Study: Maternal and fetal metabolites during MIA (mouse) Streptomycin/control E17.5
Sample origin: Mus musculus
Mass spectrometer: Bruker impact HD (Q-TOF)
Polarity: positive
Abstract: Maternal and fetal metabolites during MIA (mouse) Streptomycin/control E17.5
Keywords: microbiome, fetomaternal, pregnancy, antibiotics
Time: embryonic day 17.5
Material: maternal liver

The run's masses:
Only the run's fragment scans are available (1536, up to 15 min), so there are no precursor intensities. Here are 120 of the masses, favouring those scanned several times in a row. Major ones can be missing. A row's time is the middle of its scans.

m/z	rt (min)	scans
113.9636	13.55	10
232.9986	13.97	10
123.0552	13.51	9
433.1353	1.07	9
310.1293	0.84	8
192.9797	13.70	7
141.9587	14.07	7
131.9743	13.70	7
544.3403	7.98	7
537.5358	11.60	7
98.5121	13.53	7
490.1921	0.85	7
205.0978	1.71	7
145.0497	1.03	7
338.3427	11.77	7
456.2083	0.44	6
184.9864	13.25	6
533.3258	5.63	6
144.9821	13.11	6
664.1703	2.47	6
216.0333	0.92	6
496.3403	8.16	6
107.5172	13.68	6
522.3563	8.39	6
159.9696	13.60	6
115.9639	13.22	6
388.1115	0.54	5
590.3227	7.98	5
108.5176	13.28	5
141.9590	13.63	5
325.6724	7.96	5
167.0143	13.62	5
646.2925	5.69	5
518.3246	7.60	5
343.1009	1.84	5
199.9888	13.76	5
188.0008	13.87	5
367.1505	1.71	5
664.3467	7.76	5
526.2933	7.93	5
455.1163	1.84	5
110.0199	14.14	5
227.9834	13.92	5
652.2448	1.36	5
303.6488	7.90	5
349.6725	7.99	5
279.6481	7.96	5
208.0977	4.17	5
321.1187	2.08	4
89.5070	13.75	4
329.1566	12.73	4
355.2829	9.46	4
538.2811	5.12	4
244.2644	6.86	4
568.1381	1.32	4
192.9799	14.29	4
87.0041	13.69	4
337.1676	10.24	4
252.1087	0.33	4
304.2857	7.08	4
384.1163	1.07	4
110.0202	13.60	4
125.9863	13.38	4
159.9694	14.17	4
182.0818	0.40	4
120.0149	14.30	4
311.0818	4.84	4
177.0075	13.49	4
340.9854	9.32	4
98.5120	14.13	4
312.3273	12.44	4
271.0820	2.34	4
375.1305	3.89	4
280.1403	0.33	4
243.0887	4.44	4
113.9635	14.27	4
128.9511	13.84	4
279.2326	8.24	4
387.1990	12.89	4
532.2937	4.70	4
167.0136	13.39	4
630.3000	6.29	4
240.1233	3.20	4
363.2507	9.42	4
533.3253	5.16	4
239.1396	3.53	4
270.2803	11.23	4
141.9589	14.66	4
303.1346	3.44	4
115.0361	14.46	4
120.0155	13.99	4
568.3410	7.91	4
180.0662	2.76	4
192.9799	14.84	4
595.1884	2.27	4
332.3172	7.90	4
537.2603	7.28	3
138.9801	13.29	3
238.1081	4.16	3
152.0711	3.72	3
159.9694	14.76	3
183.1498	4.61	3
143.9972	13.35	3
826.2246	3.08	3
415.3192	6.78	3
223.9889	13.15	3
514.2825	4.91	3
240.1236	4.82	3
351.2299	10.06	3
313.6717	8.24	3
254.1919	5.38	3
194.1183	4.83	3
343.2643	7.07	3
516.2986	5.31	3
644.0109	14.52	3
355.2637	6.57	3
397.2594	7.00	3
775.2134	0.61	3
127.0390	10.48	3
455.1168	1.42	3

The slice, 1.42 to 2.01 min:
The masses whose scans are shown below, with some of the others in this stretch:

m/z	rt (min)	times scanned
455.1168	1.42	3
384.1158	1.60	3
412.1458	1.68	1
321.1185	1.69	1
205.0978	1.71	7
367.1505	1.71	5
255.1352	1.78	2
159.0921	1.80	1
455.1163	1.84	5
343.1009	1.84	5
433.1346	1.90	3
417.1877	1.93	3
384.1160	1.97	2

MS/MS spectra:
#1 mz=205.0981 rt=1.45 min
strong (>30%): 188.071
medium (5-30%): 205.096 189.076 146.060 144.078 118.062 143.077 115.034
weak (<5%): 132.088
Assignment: Likely Tryptophan, NC(Cc1c[nH]c2ccccc12)C(=O)O (C11H12N2O2, [M+H]+). A better scan would help confirm this.
Ranked candidates for C11H12N2O2 [M+H]+:
  Tryptophan, NC(Cc1c[nH]c2ccccc12)C(=O)O (79%)
  not listed (21%)
Fragment ions:
  146.060: C9H8NO+ loss of C2H5NO
  188.071: C11H10NO2+ loss of NH3
  205.096: precursor

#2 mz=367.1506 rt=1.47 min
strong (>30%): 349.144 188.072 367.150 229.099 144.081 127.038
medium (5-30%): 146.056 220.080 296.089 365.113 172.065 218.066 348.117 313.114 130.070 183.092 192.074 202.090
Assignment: Best ion formula, uncertain: C17H23N2O7+.
Ranked candidates for C17H22N2O7 [M+H]+:
  N-(1-Deoxy-1-fructosyl)tryptophan, O=C(O)C(Cc1c[nH]c2ccccc12)NCC1(O)OC(CO)C(O)C1O (20%)
  O=C(O)C(Cc1c[nH]c2ccccc12)NCC(=O)C(O)C(O)C(O)CO (11%)
  O=C(O)C(Cc1c[nH]c2ccccc12)NCC1(O)OCC(O)C(O)C1O (5%)
  NC(Cc1c[nH]c2ccccc12)C(=O)C(=O)C(O)C(O)C(O)C(O)CO (3%)
  not listed (61%)
Fragment ions:
  127.038: C6H7O3+
  144.081: C10H10N+
  183.092: C12H11N2+
  188.072: C11H10NO2+
  218.066: C8H12NO6+
  229.099: C13H13N2O2+
  367.150: precursor

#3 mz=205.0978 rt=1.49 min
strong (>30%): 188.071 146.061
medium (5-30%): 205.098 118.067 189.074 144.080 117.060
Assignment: C11H13N2O2+; most likely C11H12N2O2 as [M+H]+. No structure assigned. A better scan would help confirm this.
Ranked candidates for C11H12N2O2 [M+H]+:
  Tryptophan, NC(Cc1c[nH]c2ccccc12)C(=O)O (37%)
  2-(1H-indol-3-ylmethylamino)acetic acid, O=C(O)CNCc1c[nH]c2ccccc12 (18%)
  not listed (45%)
Fragment ions:
  144.080: C10H10N+ loss of CH3NO2
  146.061: C9H8NO+ loss of C2H5NO
  188.071: C11H10NO2+ loss of NH3
  205.098: precursor

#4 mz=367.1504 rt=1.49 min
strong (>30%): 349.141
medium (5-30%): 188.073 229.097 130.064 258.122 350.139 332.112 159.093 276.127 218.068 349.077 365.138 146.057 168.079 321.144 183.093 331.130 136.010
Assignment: Tentatively 1-beta-D-Glucopyranosyl-L-tryptophan, NC(Cc1cn(C2OC(CO)C(O)C(O)C2O)c2ccccc12)C(=O)O or a related isomer (C17H22N2O7, [M+H]+). A better scan would help confirm this.
Ranked candidates for C17H22N2O7 [M+H]+:
  1-beta-D-Glucopyranosyl-L-tryptophan, NC(Cc1cn(C2OC(CO)C(O)C(O)C2O)c2ccccc12)C(=O)O (35%)
  O=C(O)C(Cc1c[nH]c2ccccc12)NCC(=O)C(O)C(O)C(O)CO (9%)
  N-(1-Deoxy-1-fructosyl)tryptophan, O=C(O)C(Cc1c[nH]c2ccccc12)NCC1(O)OC(CO)C(O)C1O (3%)
  not listed (53%)
Fragment ions:
  159.093: C10H11N2+
  183.093: C12H11N2+
  229.097: C13H13N2O2+
  321.144: C16H21N2O5+ loss of CH2O2
  331.130: C17H19N2O5+ loss of 2 H2O
  332.112: C17H18NO6+ loss of H2O + NH3
  349.141: C17H21N2O6+ loss of H2O

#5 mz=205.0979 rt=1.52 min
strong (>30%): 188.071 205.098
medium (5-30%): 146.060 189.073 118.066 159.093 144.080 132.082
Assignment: C11H12N2O2, seen as [M+H]+. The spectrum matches Tryptophan, NC(Cc1c[nH]c2ccccc12)C(=O)O (MSI level 2). Alternative with the same formula: O=C(O)CNCc1c[nH]c2ccccc12.
Fragment ions:
  118.066: C8H8N+ loss of C3H5NO2
  132.082: C9H10N+ loss of C2H3NO2
  146.060: C9H8NO+ loss of C2H5NO
  159.093: C10H11N2+ loss of CH2O2
  188.071: C11H10NO2+ loss of NH3
  205.098: precursor

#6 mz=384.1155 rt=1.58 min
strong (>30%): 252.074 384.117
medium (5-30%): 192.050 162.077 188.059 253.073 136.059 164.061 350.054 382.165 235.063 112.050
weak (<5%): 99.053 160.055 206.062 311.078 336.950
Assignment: [M+H]+ of C14H17N5O8. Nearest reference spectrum S-N6-succinyladenosine, O=C(O)CC(Nc1ncnc2c1ncn2C1OC(CO)C(O)C1O)C(=O)O; the fit is partial, so an isomer is as likely.
Fragment ions:
  192.050: C6H10NO6+
  252.074: C9H10N5O4+
  384.117: precursor

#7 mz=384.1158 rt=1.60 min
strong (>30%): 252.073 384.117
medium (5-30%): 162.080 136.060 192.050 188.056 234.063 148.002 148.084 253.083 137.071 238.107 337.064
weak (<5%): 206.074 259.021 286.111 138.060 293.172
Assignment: C14H17N5O8, [M+H]+: S-N6-succinyladenosine or an isomer (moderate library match). O=C(O)CC(Nc1ncnc2c1ncn2C1OC(CO)C(O)C1O)C(=O)O.
Fragment ions:
  192.050: C6H10NO6+
  252.073: C9H10N5O4+
  384.117: precursor

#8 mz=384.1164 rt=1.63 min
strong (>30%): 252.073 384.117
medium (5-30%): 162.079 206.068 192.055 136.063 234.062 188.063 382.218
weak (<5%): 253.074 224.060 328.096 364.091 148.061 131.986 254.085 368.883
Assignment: Level 3: C14H17N5O8 | [M+H]+ | S-N6-succinyladenosine or isomer | n1cnc(NC(CC(=O)O)C(=O)O)c2ncn(C3OC(CO)C(O)C3O)c12.
Fragment ions:
  148.061: C5H10NO4+
  162.079: C7H8N5+
  252.073: C9H10N5O4+
  384.117: precursor

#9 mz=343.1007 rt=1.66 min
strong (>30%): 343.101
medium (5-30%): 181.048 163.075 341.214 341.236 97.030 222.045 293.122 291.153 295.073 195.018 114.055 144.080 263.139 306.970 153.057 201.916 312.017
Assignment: Mass differences fit C6H10O5 to 181.048. By mass alone: 114.055 C5H8NO2+.

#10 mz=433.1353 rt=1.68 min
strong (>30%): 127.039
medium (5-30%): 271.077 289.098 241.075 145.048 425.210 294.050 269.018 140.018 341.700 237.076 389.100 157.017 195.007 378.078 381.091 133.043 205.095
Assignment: C18H25O12+; most likely C18H24O12 as [M+H]+. No structure assigned.
Fragment ions:
  127.039: C6H7O3+
  237.076: C12H13O5+

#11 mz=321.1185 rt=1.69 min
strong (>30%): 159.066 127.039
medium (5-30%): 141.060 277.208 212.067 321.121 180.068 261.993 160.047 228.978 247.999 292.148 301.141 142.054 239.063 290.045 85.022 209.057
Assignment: Best ion formula, uncertain: C13H21O9+.

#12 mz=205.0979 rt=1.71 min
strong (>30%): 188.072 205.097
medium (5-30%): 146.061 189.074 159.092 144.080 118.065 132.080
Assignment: C11H12N2O2, seen as [M+H]+. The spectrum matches Tryptophan, c1(CC(N)C(=O)O)c[nH]c2ccccc12 (MSI level 2). The isomer O=C(O)CNCc1c[nH]c2ccccc12 fits about as well.
Fragment ions:
  118.065: C8H8N+ loss of C3H5NO2
  132.080: C9H10N+ loss of C2H3NO2
  144.080: C10H10N+ loss of CH3NO2
  146.061: C9H8NO+ loss of C2H5NO
  159.092: C10H11N2+ loss of CH2O2
  188.072: C11H10NO2+ loss of NH3
  205.097: precursor

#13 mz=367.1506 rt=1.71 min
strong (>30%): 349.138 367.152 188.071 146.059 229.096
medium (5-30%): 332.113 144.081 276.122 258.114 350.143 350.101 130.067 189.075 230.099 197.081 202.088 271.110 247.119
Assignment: C17H23N2O7+; most likely C17H22N2O7 as [M+H]+. No structure assigned.
Ranked candidates for C17H22N2O7 [M+H]+:
  N-(1-Deoxy-1-fructosyl)tryptophan, O=C(O)C(Cc1c[nH]c2ccccc12)NCC1(O)OC(CO)C(O)C1O (31%)
  O=C(O)C(Cc1c[nH]c2ccccc12)NCC1(O)OCC(O)C(O)C1O (9%)
  O=C(O)C(Cc1c[nH]c2ccccc12)NC1(CO)OC(CO)C(O)C1O (5%)
  not listed (55%)
Fragment ions:
  144.081: C10H10N+
  146.059: C9H8NO+
  188.071: C11H10NO2+
  197.081: C10H13O4+
  202.088: C12H12NO2+
  229.096: C13H13N2O2+
  247.119: C11H19O6+
  258.114: C15H16NO3+
  271.110: C15H15N2O3+
  276.122: C15H18NO4+ loss of C2H5NO3
  332.113: C17H18NO6+ loss of H2O + NH3
  349.138: C17H21N2O6+ loss of H2O
  367.152: precursor

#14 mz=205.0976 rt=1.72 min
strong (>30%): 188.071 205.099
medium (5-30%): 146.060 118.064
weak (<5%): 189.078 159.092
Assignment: Level 2: Tryptophan | C11H12N2O2 | [M+H]+ | NC(Cc1c[nH]c2ccccc12)C(=O)O Could also be O=C(O)CNCc1c[nH]c2ccccc12.
Fragment ions:
  118.064: C8H8N+ loss of C3H5NO2
  146.060: C9H8NO+ loss of C2H5NO
  159.092: C10H11N2+ loss of CH2O2
  188.071: C11H10NO2+ loss of NH3
  205.099: precursor

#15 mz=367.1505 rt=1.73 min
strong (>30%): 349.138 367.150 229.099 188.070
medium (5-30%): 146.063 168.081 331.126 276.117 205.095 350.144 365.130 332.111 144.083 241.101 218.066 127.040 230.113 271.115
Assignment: Tentatively 1-beta-D-Glucopyranosyl-L-tryptophan, NC(Cc1cn(C2OC(CO)C(O)C(O)C2O)c2ccccc12)C(=O)O or a related isomer (C17H22N2O7, [M+H]+). A better scan would help confirm this.
Ranked candidates for C17H22N2O7 [M+H]+:
  1-beta-D-Glucopyranosyl-L-tryptophan, NC(Cc1cn(C2OC(CO)C(O)C(O)C2O)c2ccccc12)C(=O)O (37%)
  N-(1-Deoxy-1-fructosyl)tryptophan, O=C(O)C(Cc1c[nH]c2ccccc12)NCC1(O)OC(CO)C(O)C1O (7%)
  not listed (56%)
Fragment ions:
  127.040: C6H7O3+
  168.081: C12H10N+
  188.070: C11H10NO2+
  218.066: C8H12NO6+
  229.099: C13H13N2O2+
  349.138: C17H21N2O6+ loss of H2O
  367.150: precursor

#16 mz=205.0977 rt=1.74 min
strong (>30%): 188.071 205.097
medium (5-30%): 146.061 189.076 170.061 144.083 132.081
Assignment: Tryptophan, C11H12N2O2, [M+H]+, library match (level 2). SMILES c1cccc2[nH]cc(CC(N)C(=O)O)c12 Could also be O=C(O)CNCc1c[nH]c2ccccc12.
Fragment ions:
  132.081: C9H10N+ loss of C2H3NO2
  146.061: C9H8NO+ loss of C2H5NO
  170.061: C11H8NO+ loss of H2O + NH3
  188.071: C11H10NO2+ loss of NH3
  205.097: precursor

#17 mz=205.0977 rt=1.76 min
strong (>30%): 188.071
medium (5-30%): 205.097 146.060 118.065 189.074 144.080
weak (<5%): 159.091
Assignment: [M+H]+ of Tryptophan (C11H12N2O2); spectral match. NC(Cc1c[nH]c2ccccc12)C(=O)O The spectrum does not separate it from O=C(O)CNCc1c[nH]c2ccccc12.
Fragment ions:
  118.065: C8H8N+ loss of C3H5NO2
  144.080: C10H10N+ loss of CH3NO2
  146.060: C9H8NO+ loss of C2H5NO
  188.071: C11H10NO2+ loss of NH3
  205.097: precursor

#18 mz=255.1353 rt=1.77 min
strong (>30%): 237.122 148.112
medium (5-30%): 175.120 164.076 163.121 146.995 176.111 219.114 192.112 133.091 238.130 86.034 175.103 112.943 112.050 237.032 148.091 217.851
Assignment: Best ion formula, uncertain: C12H19N2O4+.

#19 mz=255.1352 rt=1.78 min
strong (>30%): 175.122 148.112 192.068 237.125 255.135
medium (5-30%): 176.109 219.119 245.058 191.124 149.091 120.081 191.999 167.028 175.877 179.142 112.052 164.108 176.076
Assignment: Tentatively pyrraline, NC(CCCCn1c(C=O)ccc1CO)C(=O)O (C12H18N2O4, [M+H]+).
Ranked candidates for C12H18N2O4 [M+H]+:
  pyrraline, NC(CCCCn1c(C=O)ccc1CO)C(=O)O (56%)
  not listed (44%)
Fragment ions:
  120.081: C8H10N+
  148.112: C10H14N+
  149.091: C5H13N2O3+
  164.108: C10H14NO+ loss of C2H5NO3
  175.122: C11H15N2+ loss of CH4O4
  237.125: C12H17N2O3+ loss of H2O
  255.135: precursor

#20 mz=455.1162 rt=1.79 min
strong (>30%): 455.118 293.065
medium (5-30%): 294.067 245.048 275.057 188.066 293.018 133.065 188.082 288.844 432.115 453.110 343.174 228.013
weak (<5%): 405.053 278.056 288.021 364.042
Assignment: Elutes with scan 10, and the two masses fit one molecule, C18H24O12, as [M+H]+ there and [M+Na]+ here. That would make the ion C18H24NaO12+.

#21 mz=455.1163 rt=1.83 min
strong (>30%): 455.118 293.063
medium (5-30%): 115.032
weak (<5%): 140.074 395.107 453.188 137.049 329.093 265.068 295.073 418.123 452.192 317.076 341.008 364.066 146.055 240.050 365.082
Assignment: Appears at about the same time as scan 10, and together they fit one molecule, C18H24O12, as [M+H]+ there and [M+Na]+ here. The ion is then C18H24NaO12+.
Fragment ions:
  265.068: C11H14NaO6+
  293.063: C12H14NaO7+
  455.118: precursor

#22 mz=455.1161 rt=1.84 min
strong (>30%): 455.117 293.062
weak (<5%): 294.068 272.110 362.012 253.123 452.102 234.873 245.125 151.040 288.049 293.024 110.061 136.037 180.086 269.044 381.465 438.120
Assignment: Elutes with scan 10, and the two masses fit one molecule, C18H24O12, as [M+H]+ there and [M+Na]+ here. That would make the ion C18H24NaO12+.
Fragment ions:
  151.040: C8H7O3+
  269.044: C15H9O5+
  293.062: C12H14NaO7+
  455.117: precursor

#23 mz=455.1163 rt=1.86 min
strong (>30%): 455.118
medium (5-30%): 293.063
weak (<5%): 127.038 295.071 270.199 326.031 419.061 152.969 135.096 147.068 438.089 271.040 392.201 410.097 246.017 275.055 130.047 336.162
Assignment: Appears at about the same time as scan 10, and together they fit one molecule, C18H24O12, as [M+H]+ there and [M+Na]+ here. So this ion is probably C18H24NaO12+.

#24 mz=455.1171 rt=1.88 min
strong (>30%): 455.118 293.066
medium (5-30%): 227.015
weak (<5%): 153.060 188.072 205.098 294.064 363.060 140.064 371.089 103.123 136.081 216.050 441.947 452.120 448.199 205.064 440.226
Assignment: Comes out with scan 10, and the two masses fit one molecule, C18H24O12, as [M+H]+ there and [M+Na]+ here. That would make the ion C18H24NaO12+.

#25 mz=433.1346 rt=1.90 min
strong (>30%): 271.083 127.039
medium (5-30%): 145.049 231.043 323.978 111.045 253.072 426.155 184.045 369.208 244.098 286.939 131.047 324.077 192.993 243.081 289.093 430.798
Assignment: C18H25O12+; most likely C18H24O12 as [M+H]+. No structure assigned.
Fragment ions:
  111.045: C6H7O2+
  127.039: C6H7O3+
  145.049: C6H9O4+
  253.072: C12H13O6+
  271.083: C12H15O7+
  289.093: C12H17O8+

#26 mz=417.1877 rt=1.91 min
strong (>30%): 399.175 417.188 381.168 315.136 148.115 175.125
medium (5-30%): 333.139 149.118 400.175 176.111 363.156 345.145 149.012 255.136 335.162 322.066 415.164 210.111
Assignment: Mass differences fit 2 H2O to 381.168, 3 H2O to 363.156, C6H10O5 to 255.136. By mass alone: 149.118 C7H17O3+.

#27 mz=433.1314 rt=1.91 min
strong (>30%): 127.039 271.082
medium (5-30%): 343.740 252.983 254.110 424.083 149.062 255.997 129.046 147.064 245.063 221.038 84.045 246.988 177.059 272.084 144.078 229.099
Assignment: Ion formula C18H25O12+; adduct and structure open. A better scan would help confirm this.
Fragment ions:
  127.039: C6H7O3+
  252.983: C6H5O11+
  271.082: C12H15O7+

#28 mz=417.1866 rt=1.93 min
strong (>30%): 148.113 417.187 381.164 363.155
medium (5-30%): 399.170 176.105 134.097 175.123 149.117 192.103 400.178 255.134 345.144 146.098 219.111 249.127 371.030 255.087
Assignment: Mass differences fit 2 H2O to 381.164, 3 H2O to 363.155, C6H10O5 to 255.134. By mass alone: 148.113 C10H14N+, 146.098 C10H12N+, 134.097 C9H12N+. Formula candidates: C18H29N2O9+ 0.10.

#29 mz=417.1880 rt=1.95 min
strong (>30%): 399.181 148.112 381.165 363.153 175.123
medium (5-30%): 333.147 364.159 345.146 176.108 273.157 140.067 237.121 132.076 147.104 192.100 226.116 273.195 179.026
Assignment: Formula candidates: C22H24F3N4O+ 0.84. The first would be C22H23F3N4O as [M+H]+. Assuming C22H24F3N4O+: peaks explained: 399.181 C22H22F3N4+, 333.147 C20H20F3O+, 273.157 C14H20F3N2+, 192.100 C9H13F3N+, 176.108 C11H14NO+, 175.123 C11H15N2+, 148.112 C10H14N+, 147.104 C5H12FN4+, 140.067 C5H9F3N+.

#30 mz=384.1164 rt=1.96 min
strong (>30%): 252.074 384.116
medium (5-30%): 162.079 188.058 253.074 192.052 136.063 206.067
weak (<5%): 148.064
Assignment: S-N6-succinyladenosine, C14H17N5O8, [M+H]+, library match (level 2). SMILES O=C(O)CC(Nc1ncnc2c1ncn2C1OC(CO)C(O)C1O)C(=O)O.
Fragment ions:
  136.063: C5H6N5+ protonated adenine
  192.052: C7H6N5O2+
  252.074: C9H10N5O4+ (piece *n1cnc2c(NC(CC(=O)O)C(=O)O)ncnc21)
  253.074: C13H9N4O2+
  384.116: precursor

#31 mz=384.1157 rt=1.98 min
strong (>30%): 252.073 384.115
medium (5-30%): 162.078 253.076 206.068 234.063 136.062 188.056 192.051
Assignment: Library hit: S-N6-succinyladenosine; C14H17N5O8; [M+H]+; O=C(O)CC(Nc1ncnc2c1ncn2C1OC(CO)C(O)C1O)C(=O)O.
Fragment ions:
  136.062: C5H6N5+ protonated adenine
  188.056: C7H10NO5+
  252.073: C9H10N5O4+ (piece *n1cnc2c(NC(CC(=O)O)C(=O)O)ncnc21)
  384.115: precursor

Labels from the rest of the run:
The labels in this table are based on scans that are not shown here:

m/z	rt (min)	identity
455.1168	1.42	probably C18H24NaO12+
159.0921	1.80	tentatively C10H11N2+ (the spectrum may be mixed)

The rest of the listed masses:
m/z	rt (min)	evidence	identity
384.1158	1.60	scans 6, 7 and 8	tentatively S-N6-succinyladenosine or an isomer, C14H17N5O8 [M+H]+
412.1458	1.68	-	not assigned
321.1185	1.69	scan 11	tentatively C13H21O9+
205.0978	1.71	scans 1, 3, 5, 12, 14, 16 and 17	likely Tryptophan, C11H12N2O2 [M+H]+
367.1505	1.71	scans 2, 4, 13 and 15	tentatively 1-beta-D-Glucopyranosyl-L-tryptophan or an isomer, C17H22N2O7 [M+H]+
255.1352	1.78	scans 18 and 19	tentatively pyrraline, C12H18N2O4 [M+H]+
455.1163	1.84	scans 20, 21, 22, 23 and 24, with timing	probably [M+Na]+ of the molecule that gives 433.1346 (C18H24O12)
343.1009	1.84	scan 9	not assigned
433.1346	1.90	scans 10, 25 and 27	probably C18H24O12 [M+H]+
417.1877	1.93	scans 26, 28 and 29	not assigned
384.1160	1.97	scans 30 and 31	putatively S-N6-succinyladenosine, C14H17N5O8 [M+H]+

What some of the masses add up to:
- At 1.90 min, 2 masses probably come from one molecule, C18H24O12: 433.1346 [M+H]+ and 455.1163 [M+Na]+.